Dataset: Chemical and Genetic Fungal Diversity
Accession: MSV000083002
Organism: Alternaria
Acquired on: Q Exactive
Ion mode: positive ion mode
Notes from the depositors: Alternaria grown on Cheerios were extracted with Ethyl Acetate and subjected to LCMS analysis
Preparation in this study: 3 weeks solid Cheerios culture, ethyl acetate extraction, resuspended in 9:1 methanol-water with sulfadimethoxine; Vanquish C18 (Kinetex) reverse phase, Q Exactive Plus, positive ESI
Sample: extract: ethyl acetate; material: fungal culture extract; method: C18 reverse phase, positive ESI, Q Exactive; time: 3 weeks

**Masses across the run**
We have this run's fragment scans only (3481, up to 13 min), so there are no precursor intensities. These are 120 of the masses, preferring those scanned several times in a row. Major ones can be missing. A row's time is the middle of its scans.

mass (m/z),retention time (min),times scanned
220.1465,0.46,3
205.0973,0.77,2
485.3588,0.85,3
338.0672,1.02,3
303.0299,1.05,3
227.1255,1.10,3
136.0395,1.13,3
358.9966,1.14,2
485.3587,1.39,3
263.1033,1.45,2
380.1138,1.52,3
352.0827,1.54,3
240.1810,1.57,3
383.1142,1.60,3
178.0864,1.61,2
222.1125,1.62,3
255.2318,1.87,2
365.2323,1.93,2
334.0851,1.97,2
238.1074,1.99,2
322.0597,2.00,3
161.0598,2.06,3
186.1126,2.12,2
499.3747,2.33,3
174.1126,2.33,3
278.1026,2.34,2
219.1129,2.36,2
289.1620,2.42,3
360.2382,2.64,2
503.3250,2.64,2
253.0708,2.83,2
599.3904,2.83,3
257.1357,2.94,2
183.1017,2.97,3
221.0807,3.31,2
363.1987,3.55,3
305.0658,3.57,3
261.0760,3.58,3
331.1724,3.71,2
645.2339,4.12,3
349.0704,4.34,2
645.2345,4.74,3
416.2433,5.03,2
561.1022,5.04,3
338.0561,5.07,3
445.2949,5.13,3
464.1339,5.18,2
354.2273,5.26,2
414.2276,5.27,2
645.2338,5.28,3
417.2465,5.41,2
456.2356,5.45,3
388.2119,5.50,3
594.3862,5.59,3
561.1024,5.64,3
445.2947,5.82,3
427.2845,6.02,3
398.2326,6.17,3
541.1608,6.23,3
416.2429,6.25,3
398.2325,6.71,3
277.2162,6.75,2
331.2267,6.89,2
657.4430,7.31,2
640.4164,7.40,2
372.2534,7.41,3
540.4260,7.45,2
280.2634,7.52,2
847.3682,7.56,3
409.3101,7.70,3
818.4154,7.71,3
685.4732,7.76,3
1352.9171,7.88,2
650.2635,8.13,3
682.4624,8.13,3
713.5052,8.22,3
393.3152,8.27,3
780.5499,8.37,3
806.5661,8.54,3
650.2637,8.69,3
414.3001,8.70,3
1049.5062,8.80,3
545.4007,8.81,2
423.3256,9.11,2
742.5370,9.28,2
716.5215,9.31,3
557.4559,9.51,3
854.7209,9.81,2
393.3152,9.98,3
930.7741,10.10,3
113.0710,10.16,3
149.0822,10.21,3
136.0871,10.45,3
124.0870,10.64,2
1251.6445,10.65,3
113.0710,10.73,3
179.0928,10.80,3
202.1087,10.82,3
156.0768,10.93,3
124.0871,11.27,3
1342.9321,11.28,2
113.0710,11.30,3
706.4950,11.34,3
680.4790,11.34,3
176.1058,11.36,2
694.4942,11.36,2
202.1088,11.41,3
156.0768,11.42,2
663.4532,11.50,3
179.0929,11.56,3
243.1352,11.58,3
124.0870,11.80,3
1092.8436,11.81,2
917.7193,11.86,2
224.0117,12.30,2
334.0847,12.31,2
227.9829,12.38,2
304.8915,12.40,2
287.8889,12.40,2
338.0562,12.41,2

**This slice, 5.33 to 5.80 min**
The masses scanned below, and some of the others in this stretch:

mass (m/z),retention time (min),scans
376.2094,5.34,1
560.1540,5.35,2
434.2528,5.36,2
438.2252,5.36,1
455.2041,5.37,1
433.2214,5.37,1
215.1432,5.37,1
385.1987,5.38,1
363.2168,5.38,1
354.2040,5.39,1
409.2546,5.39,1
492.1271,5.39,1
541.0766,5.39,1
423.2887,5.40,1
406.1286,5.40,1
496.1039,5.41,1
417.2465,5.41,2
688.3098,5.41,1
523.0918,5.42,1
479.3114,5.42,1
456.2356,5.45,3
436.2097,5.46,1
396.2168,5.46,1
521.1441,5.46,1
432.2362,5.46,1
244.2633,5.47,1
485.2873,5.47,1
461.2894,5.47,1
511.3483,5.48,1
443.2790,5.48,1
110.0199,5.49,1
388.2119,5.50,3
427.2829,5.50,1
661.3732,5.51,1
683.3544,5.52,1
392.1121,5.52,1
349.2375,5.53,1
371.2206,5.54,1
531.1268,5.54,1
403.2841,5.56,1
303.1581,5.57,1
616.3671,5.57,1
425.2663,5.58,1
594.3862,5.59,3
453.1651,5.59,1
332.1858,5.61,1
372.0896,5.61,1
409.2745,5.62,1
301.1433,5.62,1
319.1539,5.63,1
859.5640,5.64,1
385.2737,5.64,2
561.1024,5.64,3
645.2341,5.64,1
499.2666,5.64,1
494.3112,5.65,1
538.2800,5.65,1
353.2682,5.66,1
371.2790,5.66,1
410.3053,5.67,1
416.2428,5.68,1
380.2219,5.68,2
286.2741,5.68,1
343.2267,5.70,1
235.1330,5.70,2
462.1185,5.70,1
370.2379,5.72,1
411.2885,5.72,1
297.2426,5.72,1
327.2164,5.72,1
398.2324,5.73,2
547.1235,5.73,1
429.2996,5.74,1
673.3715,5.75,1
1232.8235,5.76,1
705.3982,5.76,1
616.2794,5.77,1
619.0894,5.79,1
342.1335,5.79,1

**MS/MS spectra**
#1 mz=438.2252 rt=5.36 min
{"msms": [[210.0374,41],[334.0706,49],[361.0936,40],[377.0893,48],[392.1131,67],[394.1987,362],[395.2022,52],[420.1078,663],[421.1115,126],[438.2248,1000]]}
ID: Tentative composition C24H33NNaO5+. This scan alone may not settle the call.

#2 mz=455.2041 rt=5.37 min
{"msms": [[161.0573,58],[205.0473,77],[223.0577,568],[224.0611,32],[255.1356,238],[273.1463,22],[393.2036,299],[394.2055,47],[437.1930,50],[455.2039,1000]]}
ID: Ion C24H32NaO7+, likely [M+Na]+ of C24H32O7; structure open. (p = 0.96).
Peak formulas, by exact mass: 455.2039 C24H32NaO7+ (precursor); 437.1930 C24H30NaO6+; 393.2036 C23H30NaO4+; 255.1356 C15H20NaO2+; 223.0577 C9H12NaO5+; 205.0473 C9H10NaO4+; 161.0573 C8H10NaO2+

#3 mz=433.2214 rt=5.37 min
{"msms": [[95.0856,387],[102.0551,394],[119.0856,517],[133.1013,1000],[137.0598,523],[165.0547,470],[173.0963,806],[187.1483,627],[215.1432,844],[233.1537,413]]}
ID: Comes out with scan 2, and the two masses fit one molecule, C24H32O7, as [M+Na]+ there and [M+H]+ here. From this scan alone: Tentative composition C22H34NaO7+. This scan alone may not settle the call. (p = 0.70).
Peak formulas, by exact mass: 233.1537 C15H21O2+; 215.1432 C15H19O+; 187.1483 C14H19+; 173.0963 C12H13O+; 165.0547 C9H9O3+; 137.0598 C8H9O2+; 133.1013 C10H13+; 119.0856 C9H11+; 95.0856 C7H11+

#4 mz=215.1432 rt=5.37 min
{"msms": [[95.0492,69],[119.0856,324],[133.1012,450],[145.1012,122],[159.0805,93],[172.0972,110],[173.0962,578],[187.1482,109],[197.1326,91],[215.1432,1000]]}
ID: Composition C15H19O+; not identified further. (p = 1.00).
Peak formulas, by exact mass: 215.1432 C15H19O+ (precursor); 197.1326 C15H17+; 187.1482 C14H19+; 173.0962 C12H13O+; 159.0805 C11H11O+; 145.1012 C11H13+; 133.1012 C10H13+; 119.0856 C9H11+; 95.0492 C6H7O+

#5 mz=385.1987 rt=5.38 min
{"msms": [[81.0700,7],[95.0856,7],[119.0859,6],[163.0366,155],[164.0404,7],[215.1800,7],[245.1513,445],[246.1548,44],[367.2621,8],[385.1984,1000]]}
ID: Ion C21H30NaO5+, likely [M+Na]+ of C21H30O5; structure open. (p = 0.72).
Peak formulas, by exact mass: 385.1984 C21H30NaO5+ (precursor); 245.1513 C14H22NaO2+; 163.0366 C7H8NaO3+
Chance of each structure for C21H30O5 [M+Na]+: Talarolutin A, CC1CC(=O)C2=C(O1)OC1(C)CCC3C(C)(C)C(O)CC(=O)C3(C)C1C2 (0.06); CC1CC(=O)C2=C(O1)OC1(C)CCC3(O)C(C)(C)CCC(=O)C3(C)C1C2 (0.04); other (0.90)

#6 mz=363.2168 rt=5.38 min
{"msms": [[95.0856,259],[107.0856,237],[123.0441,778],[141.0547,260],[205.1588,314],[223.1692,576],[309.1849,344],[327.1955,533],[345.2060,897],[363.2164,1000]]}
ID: Appears at about the same time as scan 5, and together they fit one molecule, C21H30O5, as [M+Na]+ there and [M+H]+ here. The ion is then C21H31O5+.
Peak formulas, by exact mass: 363.2164 C21H31O5+ (precursor); 345.2060 C21H29O4+; 327.1955 C21H27O3+; 309.1849 C21H25O2+; 223.1692 C14H23O2+; 205.1588 C14H21O+; 141.0547 C7H9O3+; 123.0441 C7H7O2+; 107.0856 C8H11+; 95.0856 C7H11+

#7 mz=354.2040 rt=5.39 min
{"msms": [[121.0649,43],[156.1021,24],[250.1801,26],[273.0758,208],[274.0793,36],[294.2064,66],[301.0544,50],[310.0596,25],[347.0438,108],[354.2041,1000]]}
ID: By mass alone: 156.1021 C8H14NO2+, 121.0649 C8H9O+.

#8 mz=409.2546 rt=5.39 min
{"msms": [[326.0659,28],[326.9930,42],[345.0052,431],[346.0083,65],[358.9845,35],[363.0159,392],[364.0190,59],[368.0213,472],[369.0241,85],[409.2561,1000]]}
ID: Tentative composition C21H38NaO6+. This scan alone may not settle the call. Much of the strong signal is not assigned to this ion.

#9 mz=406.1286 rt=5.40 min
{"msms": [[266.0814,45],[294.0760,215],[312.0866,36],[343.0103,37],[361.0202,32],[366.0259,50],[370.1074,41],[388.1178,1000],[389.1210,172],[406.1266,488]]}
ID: Level 4: C23H19NO6 | [M+H]+.
Peak formulas, by exact mass: 406.1266 C23H20NO6+ (precursor); 388.1178 C23H18NO5+; 370.1074 C23H16NO4+; 294.0760 C17H12NO4+; 266.0814 C16H12NO3+

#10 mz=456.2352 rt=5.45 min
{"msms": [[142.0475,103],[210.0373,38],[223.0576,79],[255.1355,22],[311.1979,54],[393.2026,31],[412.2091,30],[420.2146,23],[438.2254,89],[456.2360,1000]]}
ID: Ion C24H35NNaO6+, likely [M+Na]+ of C24H35NO6; structure open. (p = 0.94).
Peak formulas, by exact mass: 456.2360 C24H35NNaO6+ (precursor); 438.2254 C24H33NNaO5+; 412.2091 C22H31NNaO5+; 393.2026 C23H30NaO4+; 311.1979 C19H28NaO2+; 255.1355 C15H20NaO2+; 223.0576 C9H12NaO5+; 210.0373 C7H9NNaO5+; 142.0475 C4H9NNaO3+

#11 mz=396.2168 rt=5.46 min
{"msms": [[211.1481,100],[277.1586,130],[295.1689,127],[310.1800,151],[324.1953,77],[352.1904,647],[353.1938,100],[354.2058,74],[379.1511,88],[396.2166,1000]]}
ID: Composition C24H30NO4+; not identified further. (p = 0.99).
Peak formulas, by exact mass: 396.2166 C24H30NO4+ (precursor); 354.2058 C22H28NO3+; 352.1904 C22H26NO3+; 324.1953 C21H26NO2+; 310.1800 C20H24NO2+; 295.1689 C20H23O2+; 277.1586 C20H21O+; 211.1481 C16H19+

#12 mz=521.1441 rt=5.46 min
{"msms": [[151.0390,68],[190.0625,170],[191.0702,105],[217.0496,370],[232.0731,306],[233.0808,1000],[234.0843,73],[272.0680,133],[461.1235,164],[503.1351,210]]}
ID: Composition C28H25O10+; not identified further. (p = 0.94).
Peak formulas, by exact mass: 503.1351 C28H23O9+; 461.1235 C26H21O8+; 272.0680 C15H12O5+•; 233.0808 C13H13O4+; 232.0731 C13H12O4+•; 217.0496 C12H9O4+; 191.0702 C11H11O3+; 190.0625 C11H10O3+•; 151.0390 C8H7O3+

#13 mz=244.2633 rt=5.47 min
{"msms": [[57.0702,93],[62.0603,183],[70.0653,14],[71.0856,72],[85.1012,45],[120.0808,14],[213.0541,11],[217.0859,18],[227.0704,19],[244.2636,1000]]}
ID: Ion C15H34NO+, likely [M+H]+ of C15H33NO; structure open. (p = 0.96).
Peak formulas, by exact mass: 244.2636 C15H34NO+ (precursor); 85.1012 C6H13+; 71.0856 C5H11+; 70.0653 C4H8N+; 62.0603 C2H8NO+; 57.0702 C4H9+
Chance of each structure for C15H33NO [M+H]+: 2-(tridecan-2-ylamino)ethanol, CCCCCCCCCCCC(C)NCCO (0.15); other (0.85)

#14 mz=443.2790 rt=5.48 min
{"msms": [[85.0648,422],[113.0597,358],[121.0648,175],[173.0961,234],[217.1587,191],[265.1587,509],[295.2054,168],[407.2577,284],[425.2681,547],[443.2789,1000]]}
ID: Composition C27H39O5+; not identified further. (p = 1.00).
Peak formulas, by exact mass: 443.2789 C27H39O5+ (precursor); 425.2681 C27H37O4+; 407.2577 C27H35O3+; 295.2054 C21H27O+; 265.1587 C19H21O+; 217.1587 C15H21O+; 173.0961 C12H13O+; 121.0648 C8H9O+; 113.0597 C6H9O2+; 85.0648 C5H9O+

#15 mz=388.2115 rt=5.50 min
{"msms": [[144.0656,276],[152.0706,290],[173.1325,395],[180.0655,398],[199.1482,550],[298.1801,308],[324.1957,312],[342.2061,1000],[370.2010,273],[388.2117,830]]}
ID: Ion C22H30NO5+, likely [M+H]+ of C22H29NO5; structure open. (p = 0.93).
Peak formulas, by exact mass: 388.2117 C22H30NO5+ (precursor); 370.2010 C22H28NO4+; 342.2061 C21H28NO3+; 324.1957 C21H26NO2+; 298.1801 C19H24NO2+; 199.1482 C15H19+; 180.0655 C9H10NO3+; 173.1325 C13H17+; 152.0706 C8H10NO2+; 144.0656 C6H10NO3+

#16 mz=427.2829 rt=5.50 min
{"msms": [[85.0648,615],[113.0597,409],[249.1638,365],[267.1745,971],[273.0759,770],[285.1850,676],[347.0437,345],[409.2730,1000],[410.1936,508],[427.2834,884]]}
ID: Composition C27H39O4+; not identified further. (p = 1.00).
Peak formulas, by exact mass: 427.2834 C27H39O4+ (precursor); 409.2730 C27H37O3+; 285.1850 C19H25O2+; 267.1745 C19H23O+; 249.1638 C19H21+; 113.0597 C6H9O2+; 85.0648 C5H9O+

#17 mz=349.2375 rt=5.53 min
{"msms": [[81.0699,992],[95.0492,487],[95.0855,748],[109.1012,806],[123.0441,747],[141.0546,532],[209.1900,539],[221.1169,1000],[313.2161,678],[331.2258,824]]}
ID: Composition C21H33O4+; not identified further. (p = 1.00). Class: Prenol lipids.
Peak formulas, by exact mass: 331.2258 C21H31O3+; 313.2161 C21H29O2+; 221.1169 C13H17O3+; 209.1900 C14H25O+; 141.0546 C7H9O3+; 123.0441 C7H7O2+; 109.1012 C8H13+; 95.0855 C7H11+; 95.0492 C6H7O+; 81.0699 C6H9+

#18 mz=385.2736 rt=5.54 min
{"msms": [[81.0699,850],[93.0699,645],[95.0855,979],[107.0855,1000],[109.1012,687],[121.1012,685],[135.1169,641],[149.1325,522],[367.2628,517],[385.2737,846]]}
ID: Composition C25H37O3+; not identified further. (p = 1.00).
Peak formulas, by exact mass: 385.2737 C25H37O3+ (precursor); 367.2628 C25H35O2+; 149.1325 C11H17+; 135.1169 C10H15+; 121.1012 C9H13+; 109.1012 C8H13+; 107.0855 C8H11+; 95.0855 C7H11+; 93.0699 C7H9+; 81.0699 C6H9+

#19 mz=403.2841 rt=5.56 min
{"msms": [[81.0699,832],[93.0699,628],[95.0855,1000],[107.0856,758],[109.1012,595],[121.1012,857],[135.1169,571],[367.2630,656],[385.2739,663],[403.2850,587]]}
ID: Level 3: C25H38O4 | [M+H]+ | terpestacin or isomer | C12CC=C(C)C(O)CCC(C)=CCCC(C)=CCC1(C)C(=O)C(O)=C2C(C)CO Could also be CC1=CCC2(C)C(=O)C(=O)C(=C(C)CO)C2CCC(C)C(O)CCC(C)=CCC1. Belongs to Organic oxygen compounds / Organooxygen compounds.
Peak formulas, by exact mass: 403.2850 C25H39O4+ (precursor); 385.2739 C25H37O3+; 367.2630 C25H35O2+; 135.1169 C10H15+; 121.1012 C9H13+; 109.1012 C8H13+; 107.0856 C8H11+; 95.0855 C7H11+

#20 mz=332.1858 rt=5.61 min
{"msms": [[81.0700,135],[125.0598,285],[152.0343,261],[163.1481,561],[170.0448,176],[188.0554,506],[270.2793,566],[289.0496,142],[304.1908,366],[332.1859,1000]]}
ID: Composition C19H26NO4+; not identified further. (p = 1.00).
Peak formulas, by exact mass: 332.1859 C19H26NO4+ (precursor); 304.1908 C18H26NO3+; 170.0448 C7H8NO4+; 163.1481 C12H19+; 152.0343 C7H6NO3+; 125.0598 C7H9O2+; 81.0700 C6H9+

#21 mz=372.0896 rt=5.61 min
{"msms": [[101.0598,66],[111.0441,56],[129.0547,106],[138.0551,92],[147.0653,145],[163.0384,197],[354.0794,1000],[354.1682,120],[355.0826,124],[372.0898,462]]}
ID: Mass differences fit H2O to 354.0794. Tentative formulas, best first: C13H19NNaO10+ 0.60; C19H18NO5S+ 0.36. Top candidate: [M+Na]+ of C13H19NO10. Assuming C13H19NNaO10+: peaks explained: 354.0794 C13H17NNaO9+, 163.0384 C9H7O3+, 147.0653 C6H11O4+, 138.0551 C7H8NO2+, 129.0547 C6H9O3+, 111.0441 C6H7O2+, 101.0598 C5H9O2+.

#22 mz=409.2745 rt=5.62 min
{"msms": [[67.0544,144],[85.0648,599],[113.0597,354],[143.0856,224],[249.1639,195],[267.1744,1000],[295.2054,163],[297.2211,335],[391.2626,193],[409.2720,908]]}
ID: Tentative composition C27H37O3+. (p = 0.55).
Peak formulas, by exact mass: 409.2720 C27H37O3+ (precursor); 391.2626 C27H35O2+; 297.2211 C21H29O+; 295.2054 C21H27O+; 267.1744 C19H23O+; 249.1639 C19H21+; 143.0856 C11H11+; 113.0597 C6H9O2+; 85.0648 C5H9O+; 67.0544 C5H7+

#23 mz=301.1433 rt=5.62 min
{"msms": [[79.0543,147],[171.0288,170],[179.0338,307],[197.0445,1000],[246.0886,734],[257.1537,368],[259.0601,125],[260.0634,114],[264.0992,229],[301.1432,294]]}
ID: Tentative composition C18H21O4+. (p = 0.78).
Peak formulas, by exact mass: 301.1432 C18H21O4+ (precursor); 257.1537 C17H21O2+; 246.0886 C14H14O4+•; 179.0338 C9H7O4+; 79.0543 C6H7+

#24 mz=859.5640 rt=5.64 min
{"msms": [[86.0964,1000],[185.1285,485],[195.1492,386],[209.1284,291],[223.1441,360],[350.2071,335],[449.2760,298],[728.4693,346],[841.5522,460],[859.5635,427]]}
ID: Mass differences fit H2O to 841.5522. By mass alone: 86.0964 C5H12N+.

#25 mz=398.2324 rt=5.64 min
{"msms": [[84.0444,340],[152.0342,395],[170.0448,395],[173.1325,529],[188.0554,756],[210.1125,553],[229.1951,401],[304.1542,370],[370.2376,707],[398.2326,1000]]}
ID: Ion C24H32NO4+, likely [M+H]+ of C24H31NO4; structure open. (p = 0.95).
Peak formulas, by exact mass: 398.2326 C24H32NO4+ (precursor); 370.2376 C23H32NO3+; 304.1542 C17H22NO4+; 229.1951 C17H25+; 210.1125 C11H16NO3+; 173.1325 C13H17+; 170.0448 C7H8NO4+; 152.0342 C7H6NO3+; 84.0444 C4H6NO+
Chance of each structure for C24H31NO4 [M+H]+: Altercrasin E, CC=CC1C=C2C=CC3CC(C)CCC3C2(C)C(=O)C12C(=O)NC(C(C)O)C2=O (0.10); CC=CC=CC1C=CC2CC(C)C=CC2C1(C)C(O)=C1C(=O)NC(C(C)O)C1=O (in silico) (0.10); other (0.80)

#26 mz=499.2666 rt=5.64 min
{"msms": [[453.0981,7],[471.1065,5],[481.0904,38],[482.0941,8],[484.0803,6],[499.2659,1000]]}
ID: Tentative composition C27H40NaO7+. This scan alone may not settle the call.

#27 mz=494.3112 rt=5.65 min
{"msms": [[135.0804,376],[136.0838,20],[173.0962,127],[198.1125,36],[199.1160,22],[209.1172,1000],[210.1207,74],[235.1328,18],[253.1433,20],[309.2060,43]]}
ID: [M+NH4]+ of C27H40O7, probably CCCCOCCOCC(O)COc1ccc(C(C)(C)c2ccc(OCC(O)CO)cc2)cc1. (p = 0.78). Class: Benzene and substituted derivatives.
Peak formulas, by exact mass: 309.2060 C18H29O4+; 209.1172 C12H17O3+ (piece *C(C)(C)c1ccc(OCC(O)CO)cc1); 173.0962 C12H13O+; 135.0804 C9H11O+
Chance of each structure for C27H40O7 [M+NH4]+: CCCCOCCOCC(O)COc1ccc(C(C)(C)c2ccc(OCC(O)CO)cc2)cc1 (0.78); other (0.22)

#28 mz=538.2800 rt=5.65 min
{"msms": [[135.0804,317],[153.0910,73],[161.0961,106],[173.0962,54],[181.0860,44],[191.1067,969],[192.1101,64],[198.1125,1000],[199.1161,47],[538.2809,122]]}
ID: Tentative formulas, best first: C31H40NO7+ 0.87. Assuming C31H40NO7+: fragment formulas: 198.1125 C10H16NO3+, 191.1067 C12H15O2+, 181.0860 C10H13O3+, 173.0962 C12H13O+, 161.0961 C11H13O+, 153.0910 C9H13O2+, 135.0804 C9H11O+.

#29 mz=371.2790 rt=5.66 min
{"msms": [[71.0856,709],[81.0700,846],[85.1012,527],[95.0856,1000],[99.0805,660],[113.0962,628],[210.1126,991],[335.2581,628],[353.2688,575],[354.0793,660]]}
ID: Ion C21H39O5+, likely [M+H]+ of C21H38O5; structure open. (p = 0.76).
Peak formulas, by exact mass: 353.2688 C21H37O4+; 335.2581 C21H35O3+; 113.0962 C7H13O+; 99.0805 C6H11O+; 95.0856 C7H11+; 85.1012 C6H13+; 81.0700 C6H9+; 71.0856 C5H11+

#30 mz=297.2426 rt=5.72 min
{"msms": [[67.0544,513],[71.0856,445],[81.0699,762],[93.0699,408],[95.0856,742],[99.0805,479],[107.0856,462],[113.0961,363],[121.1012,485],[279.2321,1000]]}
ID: Tentatively the lipid FA 18:1;O2 (C18H34O4, [M+H-H2O]+). (p = 0.53).
Peak formulas, by exact mass: 279.2321 C18H31O2+; 121.1012 C9H13+; 113.0961 C7H13O+; 107.0856 C8H11+; 99.0805 C6H11O+; 95.0856 C7H11+; 93.0699 C7H9+; 81.0699 C6H9+; 71.0856 C5H11+; 67.0544 C5H7+

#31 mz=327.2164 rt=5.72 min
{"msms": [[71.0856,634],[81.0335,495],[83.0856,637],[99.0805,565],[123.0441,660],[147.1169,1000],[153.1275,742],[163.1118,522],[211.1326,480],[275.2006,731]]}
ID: Tentative composition C18H31O5+. (p = 0.81).
Peak formulas, by exact mass: 211.1326 C12H19O3+; 163.1118 C11H15O+; 153.1275 C10H17O+; 147.1169 C11H15+; 123.0441 C7H7O2+; 99.0805 C6H11O+; 83.0856 C6H11+; 81.0335 C5H5O+; 71.0856 C5H11+

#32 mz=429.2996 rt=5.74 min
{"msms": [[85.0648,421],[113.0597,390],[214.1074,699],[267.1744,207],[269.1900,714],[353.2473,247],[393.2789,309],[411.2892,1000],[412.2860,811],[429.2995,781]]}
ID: Ion C27H41O4+, likely [M+H]+ of C27H40O4; structure open. (p = 0.79). Class: Steroids and steroid derivatives.
Peak formulas, by exact mass: 429.2995 C27H41O4+ (precursor); 411.2892 C27H39O3+; 393.2789 C27H37O2+; 353.2473 C24H33O2+; 269.1900 C19H25O+; 267.1744 C19H23O+; 113.0597 C6H9O2+; 85.0648 C5H9O+

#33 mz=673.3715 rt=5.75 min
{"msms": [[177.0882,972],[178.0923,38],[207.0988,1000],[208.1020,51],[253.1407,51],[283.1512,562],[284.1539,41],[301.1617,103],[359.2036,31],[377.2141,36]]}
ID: Tentative formulas, best first: C39H54NaO8+ 0.29.

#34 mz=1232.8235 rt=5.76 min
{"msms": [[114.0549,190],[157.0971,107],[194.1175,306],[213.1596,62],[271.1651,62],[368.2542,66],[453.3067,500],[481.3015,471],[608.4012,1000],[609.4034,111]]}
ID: Ion C62H110N11O14+, likely [2M+NH4]+ of C31H53N5O7; structure open. (p = 0.92). Class: Peptidomimetics. This ion alone may not settle the call.
Peak formulas, by exact mass: 368.2542 C19H34N3O4+; 271.1651 C13H23N2O4+; 213.1596 C11H21N2O2+; 194.1175 C11H16NO2+; 157.0971 C7H13N2O2+; 114.0549 C5H8NO2+

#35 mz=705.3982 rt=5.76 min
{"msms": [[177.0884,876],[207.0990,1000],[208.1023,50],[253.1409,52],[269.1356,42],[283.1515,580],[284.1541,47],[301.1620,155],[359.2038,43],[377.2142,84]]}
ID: Tentative formulas, best first: C40H58NaO9+ 0.34.

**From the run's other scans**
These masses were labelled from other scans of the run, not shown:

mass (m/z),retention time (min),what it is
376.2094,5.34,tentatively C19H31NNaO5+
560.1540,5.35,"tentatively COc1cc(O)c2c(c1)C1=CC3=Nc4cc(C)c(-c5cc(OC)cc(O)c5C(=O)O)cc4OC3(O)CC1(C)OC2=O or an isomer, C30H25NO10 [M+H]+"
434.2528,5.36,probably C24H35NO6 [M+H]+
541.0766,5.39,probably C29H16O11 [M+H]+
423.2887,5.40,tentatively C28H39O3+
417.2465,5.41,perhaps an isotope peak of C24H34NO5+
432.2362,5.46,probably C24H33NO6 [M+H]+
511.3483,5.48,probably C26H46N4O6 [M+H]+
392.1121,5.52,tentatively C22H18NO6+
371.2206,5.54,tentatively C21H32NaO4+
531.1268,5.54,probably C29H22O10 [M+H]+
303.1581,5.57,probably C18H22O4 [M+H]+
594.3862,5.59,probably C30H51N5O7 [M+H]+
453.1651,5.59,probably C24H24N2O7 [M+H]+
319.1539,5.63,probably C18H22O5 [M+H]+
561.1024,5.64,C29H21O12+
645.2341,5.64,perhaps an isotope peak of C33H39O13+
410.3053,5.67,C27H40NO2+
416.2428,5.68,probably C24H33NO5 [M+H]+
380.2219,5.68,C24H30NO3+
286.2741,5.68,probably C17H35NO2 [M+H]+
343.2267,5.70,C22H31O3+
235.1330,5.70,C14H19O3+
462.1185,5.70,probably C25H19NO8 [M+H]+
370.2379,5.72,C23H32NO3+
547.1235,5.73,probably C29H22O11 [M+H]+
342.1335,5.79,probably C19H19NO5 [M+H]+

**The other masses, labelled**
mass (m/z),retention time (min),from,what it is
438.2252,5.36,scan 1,tentatively C24H33NNaO5+
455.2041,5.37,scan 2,probably C24H32O7 [M+Na]+
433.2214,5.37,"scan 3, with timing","tentatively C22H34NaO7+, though it may just be [M+H]+ of the molecule that gives 455.2041 (C24H32O7)"
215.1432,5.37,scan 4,C15H19O+
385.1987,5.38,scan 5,probably C21H30O5 [M+Na]+
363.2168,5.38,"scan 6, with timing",probably [M+H]+ of the molecule that gives 385.1987 (C21H30O5)
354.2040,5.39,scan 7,no label
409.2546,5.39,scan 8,tentatively C21H38NaO6+ (the spectrum may be mixed)
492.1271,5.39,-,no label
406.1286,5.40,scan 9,probably C23H19NO6 [M+H]+
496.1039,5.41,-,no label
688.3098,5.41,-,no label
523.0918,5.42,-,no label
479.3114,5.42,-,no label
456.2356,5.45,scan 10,probably C24H35NO6 [M+Na]+
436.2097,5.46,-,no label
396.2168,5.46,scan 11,C24H30NO4+
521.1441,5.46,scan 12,C28H25O10+
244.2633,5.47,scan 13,probably C15H33NO [M+H]+
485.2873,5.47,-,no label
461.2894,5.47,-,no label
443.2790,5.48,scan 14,C27H39O5+
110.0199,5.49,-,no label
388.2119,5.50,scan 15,probably C22H29NO5 [M+H]+
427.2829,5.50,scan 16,C27H39O4+
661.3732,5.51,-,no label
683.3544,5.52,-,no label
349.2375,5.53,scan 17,C21H33O4+
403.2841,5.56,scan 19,"tentatively terpestacin or an isomer, C25H38O4 [M+H]+"
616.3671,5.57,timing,probably [M+Na]+ of the molecule that gives 594.3862 (C30H51N5O7)
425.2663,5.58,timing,probably [M+Na]+ of the molecule that gives 403.2841 (tentatively terpestacin or an isomer)
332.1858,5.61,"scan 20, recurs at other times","C19H26NO4+ (perhaps background, or a peak's tail)"
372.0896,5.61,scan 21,no label
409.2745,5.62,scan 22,tentatively C27H37O3+
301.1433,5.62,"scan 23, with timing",probably [M+H-H2O]+ of the molecule that gives 319.1539 (C18H22O5)
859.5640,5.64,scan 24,no label
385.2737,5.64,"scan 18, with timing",probably [M+H-H2O]+ of the molecule that gives 403.2841 (tentatively terpestacin or an isomer)
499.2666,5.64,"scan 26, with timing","probably [M+Na]+ of the molecule that gives 494.3112 (C27H40O7), usually a lab contaminant"
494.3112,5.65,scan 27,"likely CCCCOCCOCC(O)COc1ccc(C(C)(C)c2ccc(OCC(O)CO)cc2)cc1, C27H40O7 [M+NH4]+, usually a lab contaminant"
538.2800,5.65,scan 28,no label
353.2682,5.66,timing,probably [M+H-H2O]+ of the molecule that gives 371.2790 (C21H38O5)
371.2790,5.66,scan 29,probably C21H38O5 [M+H]+
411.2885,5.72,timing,probably [M+H-H2O]+ of the molecule that gives 429.2996 (C27H40O4)
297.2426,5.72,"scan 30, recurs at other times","tentatively FA 18:1;O2, C18H34O4 [M+H-H2O]+ (perhaps background, or a peak's tail)"
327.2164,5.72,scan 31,tentatively C18H31O5+
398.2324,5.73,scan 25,probably C24H31NO4 [M+H]+
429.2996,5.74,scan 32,probably C27H40O4 [M+H]+
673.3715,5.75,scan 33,no label
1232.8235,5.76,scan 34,probably C31H53N5O7 [2M+NH4]+
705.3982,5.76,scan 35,no label
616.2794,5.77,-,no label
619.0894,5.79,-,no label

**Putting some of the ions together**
- At 5.38 min, 2 masses probably come from one molecule, C21H30O5: 385.1987 [M+Na]+ and 363.2168 [M+H]+.
- At 5.56 min, 3 masses probably come from one molecule, tentatively terpestacin or an isomer (C25H38O4): 403.2841 [M+H]+, 425.2663 [M+Na]+ and 385.2737 [M+H-H2O]+.
- At 5.59 min, 2 masses probably come from one molecule, C30H51N5O7: 594.3862 [M+H]+ and 616.3671 [M+Na]+.
- At 5.63 min, 2 masses probably come from one molecule, C18H22O5: 319.1539 [M+H]+ and 301.1433 [M+H-H2O]+.
- At 5.65 min, 2 masses probably come from one molecule, likely CCCCOCCOCC(O)COc1ccc(C(C)(C)c2ccc(OCC(O)CO)cc2)cc1 (C27H40O7), usually a lab contaminant: 494.3112 [M+NH4]+ and 499.2666 [M+Na]+.
- At 5.66 min, 2 masses probably come from one molecule, C21H38O5: 371.2790 [M+H]+ and 353.2682 [M+H-H2O]+.
- At 5.74 min, 2 masses probably come from one molecule, C27H40O4: 429.2996 [M+H]+ and 411.2885 [M+H-H2O]+.